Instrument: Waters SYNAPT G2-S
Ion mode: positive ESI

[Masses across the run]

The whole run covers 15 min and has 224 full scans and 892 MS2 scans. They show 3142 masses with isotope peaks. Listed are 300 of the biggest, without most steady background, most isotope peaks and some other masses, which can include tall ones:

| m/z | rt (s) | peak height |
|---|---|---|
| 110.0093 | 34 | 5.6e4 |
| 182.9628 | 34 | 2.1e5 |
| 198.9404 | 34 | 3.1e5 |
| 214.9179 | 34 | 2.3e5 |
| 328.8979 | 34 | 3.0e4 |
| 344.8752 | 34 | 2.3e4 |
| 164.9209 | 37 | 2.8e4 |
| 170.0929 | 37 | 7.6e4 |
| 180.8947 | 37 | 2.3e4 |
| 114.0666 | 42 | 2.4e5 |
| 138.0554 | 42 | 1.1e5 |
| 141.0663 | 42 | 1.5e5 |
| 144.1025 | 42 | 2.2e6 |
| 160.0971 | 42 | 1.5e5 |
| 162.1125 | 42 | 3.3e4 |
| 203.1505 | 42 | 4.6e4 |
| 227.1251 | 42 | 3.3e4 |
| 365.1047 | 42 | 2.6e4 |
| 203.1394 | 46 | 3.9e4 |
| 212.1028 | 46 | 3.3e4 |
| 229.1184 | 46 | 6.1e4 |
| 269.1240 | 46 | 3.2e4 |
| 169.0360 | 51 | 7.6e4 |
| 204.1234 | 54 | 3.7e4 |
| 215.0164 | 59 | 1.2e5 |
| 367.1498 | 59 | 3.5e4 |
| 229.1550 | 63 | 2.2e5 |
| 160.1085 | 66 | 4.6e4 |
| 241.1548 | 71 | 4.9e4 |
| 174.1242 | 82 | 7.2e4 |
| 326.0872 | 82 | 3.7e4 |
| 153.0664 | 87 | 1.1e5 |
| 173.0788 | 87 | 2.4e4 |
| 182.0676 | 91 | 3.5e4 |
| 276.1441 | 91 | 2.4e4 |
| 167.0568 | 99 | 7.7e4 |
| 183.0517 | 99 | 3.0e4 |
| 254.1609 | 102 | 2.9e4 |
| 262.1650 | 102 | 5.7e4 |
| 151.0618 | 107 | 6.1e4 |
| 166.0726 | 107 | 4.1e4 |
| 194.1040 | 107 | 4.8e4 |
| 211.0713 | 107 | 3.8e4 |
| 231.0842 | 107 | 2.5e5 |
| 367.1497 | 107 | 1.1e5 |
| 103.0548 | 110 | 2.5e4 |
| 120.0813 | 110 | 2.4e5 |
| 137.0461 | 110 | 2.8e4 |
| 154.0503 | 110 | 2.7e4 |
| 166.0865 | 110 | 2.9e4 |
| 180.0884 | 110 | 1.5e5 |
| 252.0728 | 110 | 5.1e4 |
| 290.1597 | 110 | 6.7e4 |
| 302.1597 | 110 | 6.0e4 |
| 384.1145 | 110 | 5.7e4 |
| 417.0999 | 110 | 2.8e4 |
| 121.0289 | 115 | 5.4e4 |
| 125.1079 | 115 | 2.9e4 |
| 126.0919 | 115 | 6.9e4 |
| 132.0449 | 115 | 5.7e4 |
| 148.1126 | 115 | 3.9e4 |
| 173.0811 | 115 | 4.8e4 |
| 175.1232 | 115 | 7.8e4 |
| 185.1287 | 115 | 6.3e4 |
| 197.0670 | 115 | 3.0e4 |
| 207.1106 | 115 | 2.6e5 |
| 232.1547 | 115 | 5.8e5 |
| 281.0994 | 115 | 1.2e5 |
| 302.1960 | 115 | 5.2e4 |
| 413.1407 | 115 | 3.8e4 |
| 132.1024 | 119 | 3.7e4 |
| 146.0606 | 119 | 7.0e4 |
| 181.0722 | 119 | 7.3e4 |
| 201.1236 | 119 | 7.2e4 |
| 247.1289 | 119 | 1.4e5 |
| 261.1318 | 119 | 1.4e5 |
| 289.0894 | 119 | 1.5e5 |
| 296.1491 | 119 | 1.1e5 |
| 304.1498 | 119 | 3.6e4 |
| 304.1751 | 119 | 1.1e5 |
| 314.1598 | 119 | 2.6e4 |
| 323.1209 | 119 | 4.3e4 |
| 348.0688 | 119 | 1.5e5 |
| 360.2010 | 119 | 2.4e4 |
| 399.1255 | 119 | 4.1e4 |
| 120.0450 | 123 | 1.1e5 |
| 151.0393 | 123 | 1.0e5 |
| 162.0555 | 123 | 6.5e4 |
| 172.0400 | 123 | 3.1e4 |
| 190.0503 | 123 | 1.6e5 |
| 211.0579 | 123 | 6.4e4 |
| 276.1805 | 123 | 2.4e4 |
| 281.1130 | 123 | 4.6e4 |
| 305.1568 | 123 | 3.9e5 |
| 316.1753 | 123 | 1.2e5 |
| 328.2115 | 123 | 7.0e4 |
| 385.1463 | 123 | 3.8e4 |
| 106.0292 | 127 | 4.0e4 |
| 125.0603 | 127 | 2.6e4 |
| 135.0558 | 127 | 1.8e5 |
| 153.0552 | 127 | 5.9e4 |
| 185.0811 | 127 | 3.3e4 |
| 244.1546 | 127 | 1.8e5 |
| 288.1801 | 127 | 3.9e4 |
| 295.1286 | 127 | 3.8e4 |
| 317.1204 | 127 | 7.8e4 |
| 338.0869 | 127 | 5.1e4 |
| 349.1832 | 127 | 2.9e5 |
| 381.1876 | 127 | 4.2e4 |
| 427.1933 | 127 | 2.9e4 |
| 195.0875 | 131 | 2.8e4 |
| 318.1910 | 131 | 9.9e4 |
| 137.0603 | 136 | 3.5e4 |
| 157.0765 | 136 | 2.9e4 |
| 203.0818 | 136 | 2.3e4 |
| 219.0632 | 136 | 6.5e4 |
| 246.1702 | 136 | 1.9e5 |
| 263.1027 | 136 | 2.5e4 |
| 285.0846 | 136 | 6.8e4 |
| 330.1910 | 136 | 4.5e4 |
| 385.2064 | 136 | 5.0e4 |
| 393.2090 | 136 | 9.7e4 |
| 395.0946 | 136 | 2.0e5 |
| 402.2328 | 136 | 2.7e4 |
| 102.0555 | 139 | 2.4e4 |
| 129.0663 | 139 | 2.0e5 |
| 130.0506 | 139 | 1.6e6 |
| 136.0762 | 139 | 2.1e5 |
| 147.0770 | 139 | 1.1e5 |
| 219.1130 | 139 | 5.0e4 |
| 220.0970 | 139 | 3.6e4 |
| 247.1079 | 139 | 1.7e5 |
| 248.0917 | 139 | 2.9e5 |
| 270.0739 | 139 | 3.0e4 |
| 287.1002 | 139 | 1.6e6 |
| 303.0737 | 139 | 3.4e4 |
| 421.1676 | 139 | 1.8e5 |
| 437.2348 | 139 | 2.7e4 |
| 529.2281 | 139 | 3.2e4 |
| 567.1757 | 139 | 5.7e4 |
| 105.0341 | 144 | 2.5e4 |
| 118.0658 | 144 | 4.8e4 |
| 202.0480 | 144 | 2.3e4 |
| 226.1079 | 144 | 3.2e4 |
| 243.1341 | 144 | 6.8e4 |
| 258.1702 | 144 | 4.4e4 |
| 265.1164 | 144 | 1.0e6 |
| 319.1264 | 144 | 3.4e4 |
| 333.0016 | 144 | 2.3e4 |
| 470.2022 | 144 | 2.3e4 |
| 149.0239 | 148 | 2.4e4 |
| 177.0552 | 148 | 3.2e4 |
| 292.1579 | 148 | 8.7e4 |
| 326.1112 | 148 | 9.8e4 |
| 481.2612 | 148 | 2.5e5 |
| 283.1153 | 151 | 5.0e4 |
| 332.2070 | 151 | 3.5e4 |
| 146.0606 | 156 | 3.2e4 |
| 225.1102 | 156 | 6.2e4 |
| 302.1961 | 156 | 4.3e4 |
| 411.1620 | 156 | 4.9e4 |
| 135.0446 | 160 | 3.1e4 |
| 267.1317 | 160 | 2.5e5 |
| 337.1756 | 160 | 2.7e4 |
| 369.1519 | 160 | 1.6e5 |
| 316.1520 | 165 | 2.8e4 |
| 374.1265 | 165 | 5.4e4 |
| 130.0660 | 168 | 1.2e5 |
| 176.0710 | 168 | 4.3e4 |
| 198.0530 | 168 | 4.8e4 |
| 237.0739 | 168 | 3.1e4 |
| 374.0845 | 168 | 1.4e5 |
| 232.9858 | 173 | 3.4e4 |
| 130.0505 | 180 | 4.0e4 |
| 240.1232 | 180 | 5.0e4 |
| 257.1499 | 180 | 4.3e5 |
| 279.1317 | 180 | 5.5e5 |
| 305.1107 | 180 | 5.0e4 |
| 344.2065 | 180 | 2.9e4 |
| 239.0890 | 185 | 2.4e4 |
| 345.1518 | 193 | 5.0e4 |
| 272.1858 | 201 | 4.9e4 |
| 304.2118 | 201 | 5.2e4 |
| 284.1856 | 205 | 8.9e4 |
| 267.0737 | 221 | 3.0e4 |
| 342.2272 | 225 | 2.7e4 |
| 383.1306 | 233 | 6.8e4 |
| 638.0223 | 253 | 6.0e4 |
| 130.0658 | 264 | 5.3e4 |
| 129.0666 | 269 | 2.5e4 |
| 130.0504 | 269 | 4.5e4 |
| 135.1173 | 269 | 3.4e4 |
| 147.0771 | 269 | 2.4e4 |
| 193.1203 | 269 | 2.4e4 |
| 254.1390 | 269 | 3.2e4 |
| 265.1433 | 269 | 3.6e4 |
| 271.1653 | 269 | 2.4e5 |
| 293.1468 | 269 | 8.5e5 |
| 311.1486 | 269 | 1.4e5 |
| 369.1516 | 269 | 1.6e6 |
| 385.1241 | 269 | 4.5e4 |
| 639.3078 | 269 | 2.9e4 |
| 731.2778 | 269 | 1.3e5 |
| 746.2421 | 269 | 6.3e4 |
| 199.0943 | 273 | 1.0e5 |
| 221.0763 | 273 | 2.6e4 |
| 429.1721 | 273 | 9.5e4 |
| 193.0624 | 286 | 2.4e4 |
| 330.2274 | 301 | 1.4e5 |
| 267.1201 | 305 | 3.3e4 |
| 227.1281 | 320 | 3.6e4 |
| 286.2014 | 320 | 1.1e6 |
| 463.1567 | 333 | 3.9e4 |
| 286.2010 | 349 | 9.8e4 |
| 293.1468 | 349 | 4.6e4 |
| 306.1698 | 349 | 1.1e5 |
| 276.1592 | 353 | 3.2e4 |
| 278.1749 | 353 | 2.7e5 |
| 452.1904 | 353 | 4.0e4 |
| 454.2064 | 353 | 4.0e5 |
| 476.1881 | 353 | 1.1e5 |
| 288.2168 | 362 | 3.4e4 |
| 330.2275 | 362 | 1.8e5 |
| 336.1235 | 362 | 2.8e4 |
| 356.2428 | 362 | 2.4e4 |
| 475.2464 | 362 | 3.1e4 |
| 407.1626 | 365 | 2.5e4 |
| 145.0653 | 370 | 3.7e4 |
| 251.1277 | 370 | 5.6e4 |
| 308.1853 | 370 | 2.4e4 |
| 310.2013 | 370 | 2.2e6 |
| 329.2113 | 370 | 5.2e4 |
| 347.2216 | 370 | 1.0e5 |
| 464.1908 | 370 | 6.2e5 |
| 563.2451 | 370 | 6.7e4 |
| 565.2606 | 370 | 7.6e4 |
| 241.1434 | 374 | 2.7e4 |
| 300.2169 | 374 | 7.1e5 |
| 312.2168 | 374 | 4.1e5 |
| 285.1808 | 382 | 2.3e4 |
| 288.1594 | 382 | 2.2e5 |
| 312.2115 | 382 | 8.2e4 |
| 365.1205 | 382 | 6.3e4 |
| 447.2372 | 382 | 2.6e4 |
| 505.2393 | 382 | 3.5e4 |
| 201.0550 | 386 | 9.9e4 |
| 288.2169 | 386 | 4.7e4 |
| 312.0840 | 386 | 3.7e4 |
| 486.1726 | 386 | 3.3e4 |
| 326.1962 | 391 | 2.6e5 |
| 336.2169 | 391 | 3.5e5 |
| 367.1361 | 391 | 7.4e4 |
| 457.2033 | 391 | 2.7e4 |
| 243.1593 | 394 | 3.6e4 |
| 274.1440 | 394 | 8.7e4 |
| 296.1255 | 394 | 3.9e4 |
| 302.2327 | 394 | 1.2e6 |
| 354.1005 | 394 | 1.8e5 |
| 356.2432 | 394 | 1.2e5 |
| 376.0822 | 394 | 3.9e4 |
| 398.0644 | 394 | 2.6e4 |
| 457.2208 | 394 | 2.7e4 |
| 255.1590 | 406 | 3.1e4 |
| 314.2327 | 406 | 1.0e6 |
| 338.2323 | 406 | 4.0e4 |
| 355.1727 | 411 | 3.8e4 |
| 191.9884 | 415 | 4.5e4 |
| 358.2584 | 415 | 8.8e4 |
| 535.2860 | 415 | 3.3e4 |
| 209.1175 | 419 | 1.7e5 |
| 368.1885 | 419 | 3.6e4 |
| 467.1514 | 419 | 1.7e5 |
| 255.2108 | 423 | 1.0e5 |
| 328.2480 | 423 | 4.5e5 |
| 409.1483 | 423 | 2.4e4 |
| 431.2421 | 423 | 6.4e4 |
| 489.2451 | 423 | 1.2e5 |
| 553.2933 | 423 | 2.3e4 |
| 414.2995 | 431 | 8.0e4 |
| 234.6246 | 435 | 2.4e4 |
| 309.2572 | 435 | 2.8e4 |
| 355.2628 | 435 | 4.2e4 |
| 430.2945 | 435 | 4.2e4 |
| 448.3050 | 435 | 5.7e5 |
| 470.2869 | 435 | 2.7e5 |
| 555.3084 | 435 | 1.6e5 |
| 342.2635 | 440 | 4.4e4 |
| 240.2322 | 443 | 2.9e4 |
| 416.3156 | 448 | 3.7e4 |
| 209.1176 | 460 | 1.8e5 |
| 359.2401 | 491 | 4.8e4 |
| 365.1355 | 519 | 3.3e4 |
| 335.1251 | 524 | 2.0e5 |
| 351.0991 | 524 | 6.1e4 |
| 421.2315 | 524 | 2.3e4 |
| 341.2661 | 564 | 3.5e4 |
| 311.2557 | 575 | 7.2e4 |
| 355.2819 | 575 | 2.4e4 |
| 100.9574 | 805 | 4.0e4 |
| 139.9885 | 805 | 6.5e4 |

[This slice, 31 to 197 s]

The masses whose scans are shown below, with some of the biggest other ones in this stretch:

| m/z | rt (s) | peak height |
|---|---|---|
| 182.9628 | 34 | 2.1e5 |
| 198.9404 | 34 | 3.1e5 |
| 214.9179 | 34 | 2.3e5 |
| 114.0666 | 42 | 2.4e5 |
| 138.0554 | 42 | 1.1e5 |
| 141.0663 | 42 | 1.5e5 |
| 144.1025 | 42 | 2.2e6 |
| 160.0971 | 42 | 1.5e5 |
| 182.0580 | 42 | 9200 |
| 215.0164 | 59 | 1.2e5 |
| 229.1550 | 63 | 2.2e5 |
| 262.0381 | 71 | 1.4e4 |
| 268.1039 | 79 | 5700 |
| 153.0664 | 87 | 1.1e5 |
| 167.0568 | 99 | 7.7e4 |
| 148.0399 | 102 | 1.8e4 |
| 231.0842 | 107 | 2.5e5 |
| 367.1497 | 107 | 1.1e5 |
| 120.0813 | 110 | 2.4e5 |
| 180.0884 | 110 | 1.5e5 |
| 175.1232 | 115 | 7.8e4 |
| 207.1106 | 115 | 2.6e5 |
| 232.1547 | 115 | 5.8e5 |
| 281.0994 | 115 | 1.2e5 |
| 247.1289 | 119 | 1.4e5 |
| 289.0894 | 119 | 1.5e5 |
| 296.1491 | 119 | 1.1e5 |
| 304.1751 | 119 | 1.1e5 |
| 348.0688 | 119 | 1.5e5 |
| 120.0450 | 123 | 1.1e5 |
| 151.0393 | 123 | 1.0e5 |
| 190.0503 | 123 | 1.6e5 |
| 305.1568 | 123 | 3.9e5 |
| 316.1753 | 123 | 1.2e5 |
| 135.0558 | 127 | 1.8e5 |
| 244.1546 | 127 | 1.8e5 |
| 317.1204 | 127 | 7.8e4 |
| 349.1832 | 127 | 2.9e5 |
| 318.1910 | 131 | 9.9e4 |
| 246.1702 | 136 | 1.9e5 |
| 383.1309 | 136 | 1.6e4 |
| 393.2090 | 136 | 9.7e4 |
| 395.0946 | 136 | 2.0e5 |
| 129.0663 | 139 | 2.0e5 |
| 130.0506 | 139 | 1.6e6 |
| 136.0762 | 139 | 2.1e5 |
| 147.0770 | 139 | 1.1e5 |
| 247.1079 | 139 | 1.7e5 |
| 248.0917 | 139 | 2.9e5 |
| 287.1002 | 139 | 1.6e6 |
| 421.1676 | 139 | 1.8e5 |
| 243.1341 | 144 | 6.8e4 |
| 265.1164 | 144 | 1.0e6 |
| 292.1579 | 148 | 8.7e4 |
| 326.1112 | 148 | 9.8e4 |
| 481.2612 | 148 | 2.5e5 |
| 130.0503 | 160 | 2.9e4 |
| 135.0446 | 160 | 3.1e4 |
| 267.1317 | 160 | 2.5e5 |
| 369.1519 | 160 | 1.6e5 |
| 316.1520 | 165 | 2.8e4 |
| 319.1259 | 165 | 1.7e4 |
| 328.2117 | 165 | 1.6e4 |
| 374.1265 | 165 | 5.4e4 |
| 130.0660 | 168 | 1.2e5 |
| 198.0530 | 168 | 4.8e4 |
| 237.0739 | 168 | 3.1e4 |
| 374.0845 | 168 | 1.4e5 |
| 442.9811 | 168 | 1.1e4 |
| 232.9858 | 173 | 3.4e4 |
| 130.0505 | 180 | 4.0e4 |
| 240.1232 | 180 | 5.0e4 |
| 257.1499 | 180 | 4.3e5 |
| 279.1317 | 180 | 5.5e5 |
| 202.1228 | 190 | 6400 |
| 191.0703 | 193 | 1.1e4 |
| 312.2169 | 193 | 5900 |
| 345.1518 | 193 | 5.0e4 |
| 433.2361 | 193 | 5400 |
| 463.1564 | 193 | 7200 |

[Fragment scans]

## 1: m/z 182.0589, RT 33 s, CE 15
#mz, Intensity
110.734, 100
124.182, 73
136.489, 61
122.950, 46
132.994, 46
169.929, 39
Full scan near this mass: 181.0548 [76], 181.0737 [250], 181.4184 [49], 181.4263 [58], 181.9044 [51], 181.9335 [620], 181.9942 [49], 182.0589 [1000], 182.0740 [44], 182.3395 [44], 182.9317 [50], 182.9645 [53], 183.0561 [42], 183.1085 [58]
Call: Tentative composition C7H13KNO2+. Another ion of the same compound would help confirm this. Some main peaks are unassigned, so the spectrum may be mixed. The spectrum may be mixed.

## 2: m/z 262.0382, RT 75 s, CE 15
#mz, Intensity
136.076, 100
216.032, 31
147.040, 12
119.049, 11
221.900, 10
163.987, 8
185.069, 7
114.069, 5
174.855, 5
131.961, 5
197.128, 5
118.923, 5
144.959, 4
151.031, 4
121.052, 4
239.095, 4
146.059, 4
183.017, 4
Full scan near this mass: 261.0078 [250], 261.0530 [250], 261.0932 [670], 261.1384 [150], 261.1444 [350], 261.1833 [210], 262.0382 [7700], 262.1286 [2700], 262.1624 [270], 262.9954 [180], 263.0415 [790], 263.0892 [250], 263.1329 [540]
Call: Tentative composition C9H12NO6S+. Class: Carboxylic acids and derivatives.
Peak formulas, by exact mass: 119.049 C8H7O+ | 136.076 C8H10NO+ | 216.032 C8H10NO4S+ (loss of CH2O2)
Ranked candidates for C9H11NO6S [M+H]+: tyrosine O-sulfate, NC(Cc1ccc(OS(=O)(=O)O)cc1)C(=O)O 0.32 | N-sulfotyrosine, O=C(O)C(Cc1ccc(O)cc1)NS(=O)(=O)O 0.13 | 2-amino-3-(2-sulfooxyphenyl)propanoic acid, NC(Cc1ccccc1OS(=O)(=O)O)C(=O)O 0.06 | not listed 0.49

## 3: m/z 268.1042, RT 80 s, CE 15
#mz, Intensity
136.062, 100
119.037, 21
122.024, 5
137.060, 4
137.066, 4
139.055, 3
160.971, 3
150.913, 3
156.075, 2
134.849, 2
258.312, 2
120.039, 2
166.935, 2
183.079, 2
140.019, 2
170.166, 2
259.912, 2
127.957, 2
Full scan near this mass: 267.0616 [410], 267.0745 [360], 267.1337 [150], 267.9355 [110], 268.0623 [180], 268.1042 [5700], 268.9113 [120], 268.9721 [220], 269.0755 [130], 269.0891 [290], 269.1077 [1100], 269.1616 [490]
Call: Ion C10H14N5O4+, likely [M+H]+ of C10H13N5O4; structure open. Class: Purine nucleosides.
Peak formulas, by exact mass: 122.024 C6H4NO2+ | 136.062 C5H6N5+

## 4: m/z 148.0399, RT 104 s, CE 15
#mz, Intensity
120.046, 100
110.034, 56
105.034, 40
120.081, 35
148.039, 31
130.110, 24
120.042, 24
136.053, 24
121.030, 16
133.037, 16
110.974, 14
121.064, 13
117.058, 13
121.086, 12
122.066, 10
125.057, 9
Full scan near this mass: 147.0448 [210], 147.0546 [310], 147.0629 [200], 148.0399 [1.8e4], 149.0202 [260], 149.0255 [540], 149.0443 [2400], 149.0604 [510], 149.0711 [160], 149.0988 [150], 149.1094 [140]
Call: Tentative composition C8H6NO2+. A better scan would help confirm this.

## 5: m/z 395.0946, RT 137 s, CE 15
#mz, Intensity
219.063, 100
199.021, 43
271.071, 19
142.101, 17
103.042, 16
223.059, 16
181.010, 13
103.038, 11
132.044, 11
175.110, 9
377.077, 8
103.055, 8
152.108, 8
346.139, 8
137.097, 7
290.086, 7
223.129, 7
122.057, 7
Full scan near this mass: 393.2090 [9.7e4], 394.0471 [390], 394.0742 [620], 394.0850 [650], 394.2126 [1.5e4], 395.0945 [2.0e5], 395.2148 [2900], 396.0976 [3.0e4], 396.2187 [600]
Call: The ion is C16H20NaO10+.
Peak formulas, by exact mass: 103.038 C4H7O3+ | 103.055 C8H7+ | 137.097 C9H13O+ | 175.110 C10H16NaO+ | 181.010 C6H6NaO5+ | 199.021 C6H8NaO6+ | 219.063 C10H12NaO4+

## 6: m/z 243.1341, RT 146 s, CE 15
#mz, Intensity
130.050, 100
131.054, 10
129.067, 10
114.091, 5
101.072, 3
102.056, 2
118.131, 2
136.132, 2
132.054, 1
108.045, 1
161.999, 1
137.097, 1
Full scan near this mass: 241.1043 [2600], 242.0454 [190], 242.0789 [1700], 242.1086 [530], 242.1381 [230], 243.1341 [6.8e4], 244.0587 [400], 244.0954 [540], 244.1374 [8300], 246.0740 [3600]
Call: Ion C11H19N2O4+, likely [M+H]+ of C11H18N2O4; structure open. Class: Carboxylic acids and derivatives.
Peak formulas, by exact mass: 114.091 C6H12NO+ | 129.067 C5H9N2O2+ | 130.050 C5H8NO3+
Ranked candidates for C11H18N2O4 [M+H]+: C=CCCCC(=O)NC(CCC(N)=O)C(=O)O (in silico) 0.12 | not listed 0.88

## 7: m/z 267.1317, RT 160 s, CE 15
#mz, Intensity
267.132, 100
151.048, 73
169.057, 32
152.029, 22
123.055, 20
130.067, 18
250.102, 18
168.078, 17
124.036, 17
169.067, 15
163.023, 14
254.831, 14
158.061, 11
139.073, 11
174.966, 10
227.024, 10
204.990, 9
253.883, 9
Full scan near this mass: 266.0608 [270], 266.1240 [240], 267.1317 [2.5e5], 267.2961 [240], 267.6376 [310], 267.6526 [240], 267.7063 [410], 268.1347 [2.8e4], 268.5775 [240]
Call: Tentatively hexanoylglutamine, CCCCCC(=O)NC(CCC(N)=O)C(=O)O or a related isomer (C11H20N2O4, [M+Na]+).

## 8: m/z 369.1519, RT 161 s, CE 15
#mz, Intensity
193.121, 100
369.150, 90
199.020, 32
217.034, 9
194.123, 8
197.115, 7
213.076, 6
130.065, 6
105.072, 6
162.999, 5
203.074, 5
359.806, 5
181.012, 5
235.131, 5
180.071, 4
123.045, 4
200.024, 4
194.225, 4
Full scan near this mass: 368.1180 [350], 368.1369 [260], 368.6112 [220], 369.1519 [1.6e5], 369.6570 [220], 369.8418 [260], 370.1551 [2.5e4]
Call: Tentative composition C16H26NaO8+.
Peak formulas, by exact mass: 123.045 C7H7O2+ | 193.121 C10H18NaO2+ | 197.115 C9H18NaO3+ | 199.020 C6H8NaO6+ | 213.076 C10H13O5+ | 369.150 precursor

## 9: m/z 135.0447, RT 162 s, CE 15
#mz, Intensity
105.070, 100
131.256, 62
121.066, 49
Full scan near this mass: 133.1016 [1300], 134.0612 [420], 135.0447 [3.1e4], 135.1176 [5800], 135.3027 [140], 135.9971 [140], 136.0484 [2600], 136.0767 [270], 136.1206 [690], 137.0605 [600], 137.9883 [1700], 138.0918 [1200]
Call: Tentative composition C8H7O2+. A better scan would help confirm this. Some main peaks are unassigned, so the spectrum may be mixed.

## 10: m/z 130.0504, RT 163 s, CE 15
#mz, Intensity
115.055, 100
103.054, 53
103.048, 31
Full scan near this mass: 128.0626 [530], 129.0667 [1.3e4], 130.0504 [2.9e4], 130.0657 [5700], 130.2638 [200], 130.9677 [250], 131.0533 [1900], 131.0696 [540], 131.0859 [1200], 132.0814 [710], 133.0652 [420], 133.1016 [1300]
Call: Tentative composition C5H8NO3+.

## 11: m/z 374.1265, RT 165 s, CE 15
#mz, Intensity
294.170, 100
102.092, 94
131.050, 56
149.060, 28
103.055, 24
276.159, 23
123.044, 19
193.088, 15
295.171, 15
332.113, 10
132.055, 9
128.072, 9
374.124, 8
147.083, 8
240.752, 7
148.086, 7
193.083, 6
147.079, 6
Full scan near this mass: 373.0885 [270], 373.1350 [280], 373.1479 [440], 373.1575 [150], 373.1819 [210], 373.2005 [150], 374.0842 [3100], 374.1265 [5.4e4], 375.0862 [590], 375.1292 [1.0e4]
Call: Ion C16H24NO7S+, likely [M+H]+ of C16H23NO7S; structure open.
Peak formulas, by exact mass: 102.092 C5H12NO+ | 103.055 C8H7+ | 123.044 C7H7O2+ | 128.072 C6H10NO2+ | 131.050 C9H7O+ | 147.083 C7H15OS+ | 149.060 C9H9O2+ | 193.088 C8H17O3S+ | 276.159 C16H22NO3+ (loss of H2O4S) | 294.170 C16H24NO4+ (loss of SO3) | 374.124 precursor
Ranked candidates for C16H23NO7S [M+H]+: O=C(CCCCc1ccc(O)c(OS(=O)(=O)O)c1)N1CCC(O)CC1 0.31 | not listed 0.69

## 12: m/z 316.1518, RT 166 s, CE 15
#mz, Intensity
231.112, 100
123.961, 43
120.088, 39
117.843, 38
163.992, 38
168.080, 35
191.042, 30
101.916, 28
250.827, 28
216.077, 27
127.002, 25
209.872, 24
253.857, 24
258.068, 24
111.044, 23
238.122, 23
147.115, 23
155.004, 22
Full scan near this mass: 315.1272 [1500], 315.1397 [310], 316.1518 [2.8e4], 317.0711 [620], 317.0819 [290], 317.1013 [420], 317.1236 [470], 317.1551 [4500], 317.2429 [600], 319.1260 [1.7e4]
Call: Tentative composition C16H23NNaO4+. Another ion of the same compound would help confirm this. Some main peaks are unassigned, so the spectrum may be mixed.

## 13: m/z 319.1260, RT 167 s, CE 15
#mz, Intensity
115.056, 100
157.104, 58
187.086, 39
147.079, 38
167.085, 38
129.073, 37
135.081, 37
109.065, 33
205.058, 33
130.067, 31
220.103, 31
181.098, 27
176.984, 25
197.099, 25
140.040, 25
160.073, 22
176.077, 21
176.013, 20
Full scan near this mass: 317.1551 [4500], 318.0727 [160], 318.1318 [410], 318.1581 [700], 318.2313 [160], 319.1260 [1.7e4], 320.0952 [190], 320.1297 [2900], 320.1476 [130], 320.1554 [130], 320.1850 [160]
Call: The ion is C14H20N2NaO5+. A better scan would help confirm this.

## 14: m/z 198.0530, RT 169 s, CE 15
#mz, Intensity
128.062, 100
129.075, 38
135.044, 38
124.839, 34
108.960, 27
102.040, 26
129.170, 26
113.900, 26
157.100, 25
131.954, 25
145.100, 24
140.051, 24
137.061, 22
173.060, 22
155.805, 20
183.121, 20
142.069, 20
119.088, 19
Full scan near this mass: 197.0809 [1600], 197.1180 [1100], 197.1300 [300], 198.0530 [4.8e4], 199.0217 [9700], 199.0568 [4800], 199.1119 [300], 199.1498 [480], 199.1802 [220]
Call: Tentative composition C10H9NNaO2+. Another ion of the same compound would help confirm this. Some main peaks are unassigned, so the spectrum may be mixed.

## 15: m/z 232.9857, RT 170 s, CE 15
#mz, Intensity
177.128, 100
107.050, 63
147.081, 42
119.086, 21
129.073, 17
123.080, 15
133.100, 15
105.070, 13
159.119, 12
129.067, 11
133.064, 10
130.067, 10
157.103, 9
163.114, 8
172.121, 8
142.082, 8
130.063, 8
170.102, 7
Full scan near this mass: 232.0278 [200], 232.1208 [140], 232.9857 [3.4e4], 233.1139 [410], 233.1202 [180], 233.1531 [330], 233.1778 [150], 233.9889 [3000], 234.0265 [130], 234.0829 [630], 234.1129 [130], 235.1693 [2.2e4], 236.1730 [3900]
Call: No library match. Formula: undetermined.

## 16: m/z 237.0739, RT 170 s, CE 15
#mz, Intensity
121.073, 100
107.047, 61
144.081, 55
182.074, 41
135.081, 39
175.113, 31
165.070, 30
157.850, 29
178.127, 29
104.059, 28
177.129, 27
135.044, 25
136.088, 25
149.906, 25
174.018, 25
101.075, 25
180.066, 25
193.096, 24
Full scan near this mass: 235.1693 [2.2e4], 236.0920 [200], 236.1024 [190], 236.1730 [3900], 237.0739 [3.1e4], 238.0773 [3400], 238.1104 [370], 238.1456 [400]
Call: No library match. Formula: undetermined. Fragments with one fitting formula: 144.081 C10H10N+.

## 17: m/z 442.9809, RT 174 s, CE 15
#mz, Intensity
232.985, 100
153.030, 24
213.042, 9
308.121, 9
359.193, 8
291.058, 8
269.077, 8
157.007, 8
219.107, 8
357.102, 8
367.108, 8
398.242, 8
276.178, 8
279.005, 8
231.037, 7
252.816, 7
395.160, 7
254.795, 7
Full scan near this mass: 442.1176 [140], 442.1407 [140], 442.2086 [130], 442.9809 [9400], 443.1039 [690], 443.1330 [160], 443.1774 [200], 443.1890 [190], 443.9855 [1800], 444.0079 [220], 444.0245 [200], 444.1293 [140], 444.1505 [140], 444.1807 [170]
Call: Likely inorganic or metal-containing ion. A better scan would help confirm this.

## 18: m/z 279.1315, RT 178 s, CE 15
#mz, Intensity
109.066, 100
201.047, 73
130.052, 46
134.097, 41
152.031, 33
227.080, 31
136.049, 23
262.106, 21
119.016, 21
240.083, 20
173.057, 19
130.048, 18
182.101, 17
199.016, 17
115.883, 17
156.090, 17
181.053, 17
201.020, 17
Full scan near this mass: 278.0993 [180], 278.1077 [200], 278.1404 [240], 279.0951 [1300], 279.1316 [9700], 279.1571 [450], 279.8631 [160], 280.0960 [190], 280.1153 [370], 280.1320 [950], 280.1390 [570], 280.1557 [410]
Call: Tentative composition C12H20N2NaO4+. Another ion of the same compound would help confirm this.
Peak formulas, by exact mass: 109.066 C7H9O+ | 130.048 C3H9NNaO3+ | 134.097 C9H12N+ | 152.031 C5H7NNaO3+ | 262.106 C12H17NNaO4+ (loss of NH3)

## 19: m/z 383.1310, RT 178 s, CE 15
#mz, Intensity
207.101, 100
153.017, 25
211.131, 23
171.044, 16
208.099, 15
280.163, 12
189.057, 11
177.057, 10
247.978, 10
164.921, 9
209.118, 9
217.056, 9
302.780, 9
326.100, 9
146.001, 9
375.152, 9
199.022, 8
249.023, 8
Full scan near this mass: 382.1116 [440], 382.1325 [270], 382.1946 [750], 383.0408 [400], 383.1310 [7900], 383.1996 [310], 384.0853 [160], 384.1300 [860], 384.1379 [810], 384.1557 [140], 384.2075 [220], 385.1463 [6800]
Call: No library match. Formula: undetermined. Precursor loses C6H8O6 to 207.101.

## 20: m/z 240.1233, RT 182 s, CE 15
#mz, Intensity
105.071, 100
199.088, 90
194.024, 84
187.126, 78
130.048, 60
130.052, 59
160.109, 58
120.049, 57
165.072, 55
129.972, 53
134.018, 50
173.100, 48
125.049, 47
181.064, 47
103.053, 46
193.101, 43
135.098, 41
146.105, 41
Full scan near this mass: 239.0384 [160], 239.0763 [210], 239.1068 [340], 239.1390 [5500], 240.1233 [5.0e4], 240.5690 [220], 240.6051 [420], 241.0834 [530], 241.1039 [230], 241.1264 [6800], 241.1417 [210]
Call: Tentative composition C12H18NO4+. A better scan would help confirm this. Some main peaks are unassigned, so the spectrum may be mixed.

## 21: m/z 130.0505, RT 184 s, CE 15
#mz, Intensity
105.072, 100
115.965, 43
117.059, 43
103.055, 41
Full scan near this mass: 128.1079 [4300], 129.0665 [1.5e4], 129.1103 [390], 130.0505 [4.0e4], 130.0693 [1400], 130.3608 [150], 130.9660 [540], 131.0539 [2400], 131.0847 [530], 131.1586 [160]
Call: Tentative composition C5H8NO3+. Some main peaks are unassigned, so the spectrum may be mixed.

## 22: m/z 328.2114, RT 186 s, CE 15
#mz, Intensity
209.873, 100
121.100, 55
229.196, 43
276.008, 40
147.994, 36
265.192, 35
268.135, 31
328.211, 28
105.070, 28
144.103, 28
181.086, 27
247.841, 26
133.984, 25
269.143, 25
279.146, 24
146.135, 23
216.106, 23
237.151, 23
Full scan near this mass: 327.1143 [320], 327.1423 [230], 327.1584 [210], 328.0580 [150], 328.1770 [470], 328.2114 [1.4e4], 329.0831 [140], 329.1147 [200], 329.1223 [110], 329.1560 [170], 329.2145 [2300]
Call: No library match. Formula: undetermined. Fragments with one fitting formula: 144.103 C7H14NO2+, 105.070 C8H9+.

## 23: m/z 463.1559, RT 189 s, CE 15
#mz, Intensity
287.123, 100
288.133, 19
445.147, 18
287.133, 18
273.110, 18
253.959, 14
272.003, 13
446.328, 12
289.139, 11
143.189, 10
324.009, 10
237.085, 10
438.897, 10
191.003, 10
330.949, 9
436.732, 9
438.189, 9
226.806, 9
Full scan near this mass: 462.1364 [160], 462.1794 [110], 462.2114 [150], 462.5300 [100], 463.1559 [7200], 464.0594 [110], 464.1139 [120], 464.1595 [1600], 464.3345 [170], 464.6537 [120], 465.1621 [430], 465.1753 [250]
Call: Ion C21H28NaO10+, likely [M+Na]+ of C21H28O10; structure open. A better scan would help confirm this.
Peak formulas, by exact mass: 287.123 C15H20NaO4+ | 287.133 C10H23O9+ | 289.139 C15H22NaO4+ | 445.147 C21H26NaO9+ (loss of H2O)
Ranked candidates for C21H28O10 [M+Na]+: gamma-CEHC glucuronide, Cc1c(OC2OC(C(=O)O)C(O)C(O)C2O)cc2c(c1C)OC(C)(CCC(=O)O)CC2 0.40 | not listed 0.60

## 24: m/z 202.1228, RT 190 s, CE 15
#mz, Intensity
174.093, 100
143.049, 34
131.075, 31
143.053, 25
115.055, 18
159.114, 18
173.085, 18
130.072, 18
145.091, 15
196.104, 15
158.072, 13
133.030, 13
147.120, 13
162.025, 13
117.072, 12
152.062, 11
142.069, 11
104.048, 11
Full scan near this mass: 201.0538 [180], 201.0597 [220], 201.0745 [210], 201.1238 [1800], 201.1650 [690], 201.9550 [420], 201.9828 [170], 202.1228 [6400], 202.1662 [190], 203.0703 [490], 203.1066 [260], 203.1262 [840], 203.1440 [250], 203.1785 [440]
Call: Tentative composition C13H16NO+. Some main peaks are unassigned, so the spectrum may be mixed.

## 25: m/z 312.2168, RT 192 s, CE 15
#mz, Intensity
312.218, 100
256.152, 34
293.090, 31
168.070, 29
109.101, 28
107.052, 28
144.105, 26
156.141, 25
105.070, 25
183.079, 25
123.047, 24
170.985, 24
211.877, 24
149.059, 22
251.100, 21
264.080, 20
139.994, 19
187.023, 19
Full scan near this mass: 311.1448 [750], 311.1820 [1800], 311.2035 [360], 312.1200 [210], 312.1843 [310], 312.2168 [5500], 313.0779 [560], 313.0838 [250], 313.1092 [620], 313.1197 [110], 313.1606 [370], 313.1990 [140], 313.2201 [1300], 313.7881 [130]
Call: Tentative composition C17H30NO4+. A better scan would help confirm this. Some main peaks are unassigned, so the spectrum may be mixed.

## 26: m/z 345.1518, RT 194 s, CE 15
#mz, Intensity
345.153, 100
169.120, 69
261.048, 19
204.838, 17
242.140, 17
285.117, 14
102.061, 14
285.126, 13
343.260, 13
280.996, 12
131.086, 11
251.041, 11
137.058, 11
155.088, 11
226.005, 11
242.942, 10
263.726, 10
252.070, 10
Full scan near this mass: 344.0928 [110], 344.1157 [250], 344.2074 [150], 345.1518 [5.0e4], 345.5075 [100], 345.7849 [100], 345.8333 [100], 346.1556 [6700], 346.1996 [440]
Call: Tentative composition C14H26NaO8+. A better scan would help confirm this.

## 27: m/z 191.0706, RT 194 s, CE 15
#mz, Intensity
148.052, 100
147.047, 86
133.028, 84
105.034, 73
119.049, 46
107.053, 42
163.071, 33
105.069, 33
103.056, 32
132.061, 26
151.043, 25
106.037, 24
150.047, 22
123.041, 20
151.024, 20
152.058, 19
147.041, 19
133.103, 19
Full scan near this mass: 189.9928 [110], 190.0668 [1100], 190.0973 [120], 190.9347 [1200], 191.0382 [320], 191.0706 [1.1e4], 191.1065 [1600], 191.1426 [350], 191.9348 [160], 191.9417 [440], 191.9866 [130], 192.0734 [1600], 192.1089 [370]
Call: The ion is C11H11O3+. Some main peaks are unassigned, so the spectrum may be mixed.

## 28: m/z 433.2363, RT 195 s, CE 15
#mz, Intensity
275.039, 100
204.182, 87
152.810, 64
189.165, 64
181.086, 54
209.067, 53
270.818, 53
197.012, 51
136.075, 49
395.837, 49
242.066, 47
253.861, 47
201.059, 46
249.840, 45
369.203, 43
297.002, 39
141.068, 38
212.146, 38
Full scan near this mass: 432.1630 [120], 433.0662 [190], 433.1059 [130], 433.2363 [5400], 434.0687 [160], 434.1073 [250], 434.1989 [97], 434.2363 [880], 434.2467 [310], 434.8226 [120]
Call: Tentative composition C20H37N2O6S+. A better scan would help confirm this.

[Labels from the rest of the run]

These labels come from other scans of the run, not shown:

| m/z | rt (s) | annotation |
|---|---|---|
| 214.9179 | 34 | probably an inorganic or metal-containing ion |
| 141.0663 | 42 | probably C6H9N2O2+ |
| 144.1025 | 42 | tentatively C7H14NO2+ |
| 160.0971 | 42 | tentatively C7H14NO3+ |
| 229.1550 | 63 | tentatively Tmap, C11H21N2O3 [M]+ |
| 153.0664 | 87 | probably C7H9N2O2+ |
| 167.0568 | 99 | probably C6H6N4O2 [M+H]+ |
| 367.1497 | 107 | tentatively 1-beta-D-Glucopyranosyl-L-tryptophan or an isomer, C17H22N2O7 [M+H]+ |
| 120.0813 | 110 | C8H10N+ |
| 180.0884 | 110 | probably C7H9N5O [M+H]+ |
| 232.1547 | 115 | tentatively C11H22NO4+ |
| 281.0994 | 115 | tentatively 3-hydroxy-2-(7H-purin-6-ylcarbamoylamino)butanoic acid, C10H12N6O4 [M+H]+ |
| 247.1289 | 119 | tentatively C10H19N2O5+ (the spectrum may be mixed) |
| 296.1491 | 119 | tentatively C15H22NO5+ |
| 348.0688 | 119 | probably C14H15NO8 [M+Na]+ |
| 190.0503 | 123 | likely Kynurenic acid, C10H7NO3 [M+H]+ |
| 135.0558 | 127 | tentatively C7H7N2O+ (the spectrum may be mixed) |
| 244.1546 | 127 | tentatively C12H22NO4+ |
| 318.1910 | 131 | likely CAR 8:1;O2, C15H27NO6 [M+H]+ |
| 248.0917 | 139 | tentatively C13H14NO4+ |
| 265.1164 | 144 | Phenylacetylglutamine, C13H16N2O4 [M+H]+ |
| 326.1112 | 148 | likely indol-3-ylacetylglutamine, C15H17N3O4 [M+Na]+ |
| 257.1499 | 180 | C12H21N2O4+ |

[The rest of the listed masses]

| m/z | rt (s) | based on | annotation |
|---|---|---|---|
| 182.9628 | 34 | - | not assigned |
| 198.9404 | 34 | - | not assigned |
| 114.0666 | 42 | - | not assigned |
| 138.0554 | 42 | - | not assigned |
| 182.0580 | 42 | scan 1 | tentatively C7H13KNO2+ (the spectrum may be mixed) |
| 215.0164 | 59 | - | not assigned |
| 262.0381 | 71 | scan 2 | tentatively C9H12NO6S+ |
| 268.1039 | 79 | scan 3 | probably C10H13N5O4 [M+H]+ |
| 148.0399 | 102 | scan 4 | tentatively C8H6NO2+ |
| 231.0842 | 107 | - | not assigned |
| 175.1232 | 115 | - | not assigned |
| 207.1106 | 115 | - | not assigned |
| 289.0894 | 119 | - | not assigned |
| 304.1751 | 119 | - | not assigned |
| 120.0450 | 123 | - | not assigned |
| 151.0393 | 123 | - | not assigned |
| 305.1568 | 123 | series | probably a PEG-type polymer or detergent, in a series 44.026 Da apart in neutral mass |
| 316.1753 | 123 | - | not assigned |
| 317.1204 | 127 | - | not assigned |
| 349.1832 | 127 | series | probably a PEG-type polymer or detergent, in a series 44.026 Da apart in neutral mass |
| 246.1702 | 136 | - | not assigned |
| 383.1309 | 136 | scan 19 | not assigned |
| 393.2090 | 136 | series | probably a PEG-type polymer or detergent, in a series 44.026 Da apart in neutral mass |
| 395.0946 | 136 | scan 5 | C16H20NaO10+ |
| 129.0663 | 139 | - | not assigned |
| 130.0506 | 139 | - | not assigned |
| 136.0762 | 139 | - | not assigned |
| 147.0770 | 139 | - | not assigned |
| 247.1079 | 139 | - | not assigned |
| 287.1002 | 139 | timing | probably [M+Na]+ of the molecule that gives 265.1164 (Phenylacetylglutamine) |
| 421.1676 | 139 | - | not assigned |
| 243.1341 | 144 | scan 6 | probably C11H18N2O4 [M+H]+ |
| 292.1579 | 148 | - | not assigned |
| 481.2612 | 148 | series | probably a PEG-type polymer or detergent, in a series 44.026 Da apart in neutral mass |
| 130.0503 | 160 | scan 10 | tentatively C5H8NO3+ |
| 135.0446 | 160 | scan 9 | tentatively C8H7O2+ (the spectrum may be mixed) |
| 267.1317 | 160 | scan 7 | tentatively hexanoylglutamine or an isomer, C11H20N2O4 [M+Na]+ |
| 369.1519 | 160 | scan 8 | tentatively C16H26NaO8+ |
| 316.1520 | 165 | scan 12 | tentatively C16H23NNaO4+ (the spectrum may be mixed) |
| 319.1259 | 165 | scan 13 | probably C14H20N2NaO5+ |
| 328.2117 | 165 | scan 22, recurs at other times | not assigned (perhaps background, or a peak's tail) |
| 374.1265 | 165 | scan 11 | probably C16H23NO7S [M+H]+ |
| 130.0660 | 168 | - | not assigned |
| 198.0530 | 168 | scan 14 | tentatively C10H9NNaO2+ (the spectrum may be mixed) |
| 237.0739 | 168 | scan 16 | not assigned |
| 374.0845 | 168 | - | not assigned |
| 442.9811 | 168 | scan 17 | probably an inorganic or metal-containing ion |
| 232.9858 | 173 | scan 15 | not assigned |
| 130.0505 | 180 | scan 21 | tentatively C5H8NO3+ (the spectrum may be mixed) |
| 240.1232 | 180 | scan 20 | tentatively C12H18NO4+ (the spectrum may be mixed) |
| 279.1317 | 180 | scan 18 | tentatively C12H20N2NaO4+ |
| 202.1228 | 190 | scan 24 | tentatively C13H16NO+ (the spectrum may be mixed) |
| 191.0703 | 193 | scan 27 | probably C11H11O3+ (the spectrum may be mixed) |
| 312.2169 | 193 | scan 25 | tentatively C17H30NO4+ (the spectrum may be mixed) |
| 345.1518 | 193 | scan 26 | tentatively C14H26NaO8+ |
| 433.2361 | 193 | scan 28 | tentatively C20H37N2O6S+ |
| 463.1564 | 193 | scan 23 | probably C21H28O10 [M+Na]+ |

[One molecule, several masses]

- At 144 s, 2 masses probably come from one molecule, Phenylacetylglutamine (C13H16N2O4): 265.1164 [M+H]+ and 287.1002 [M+Na]+.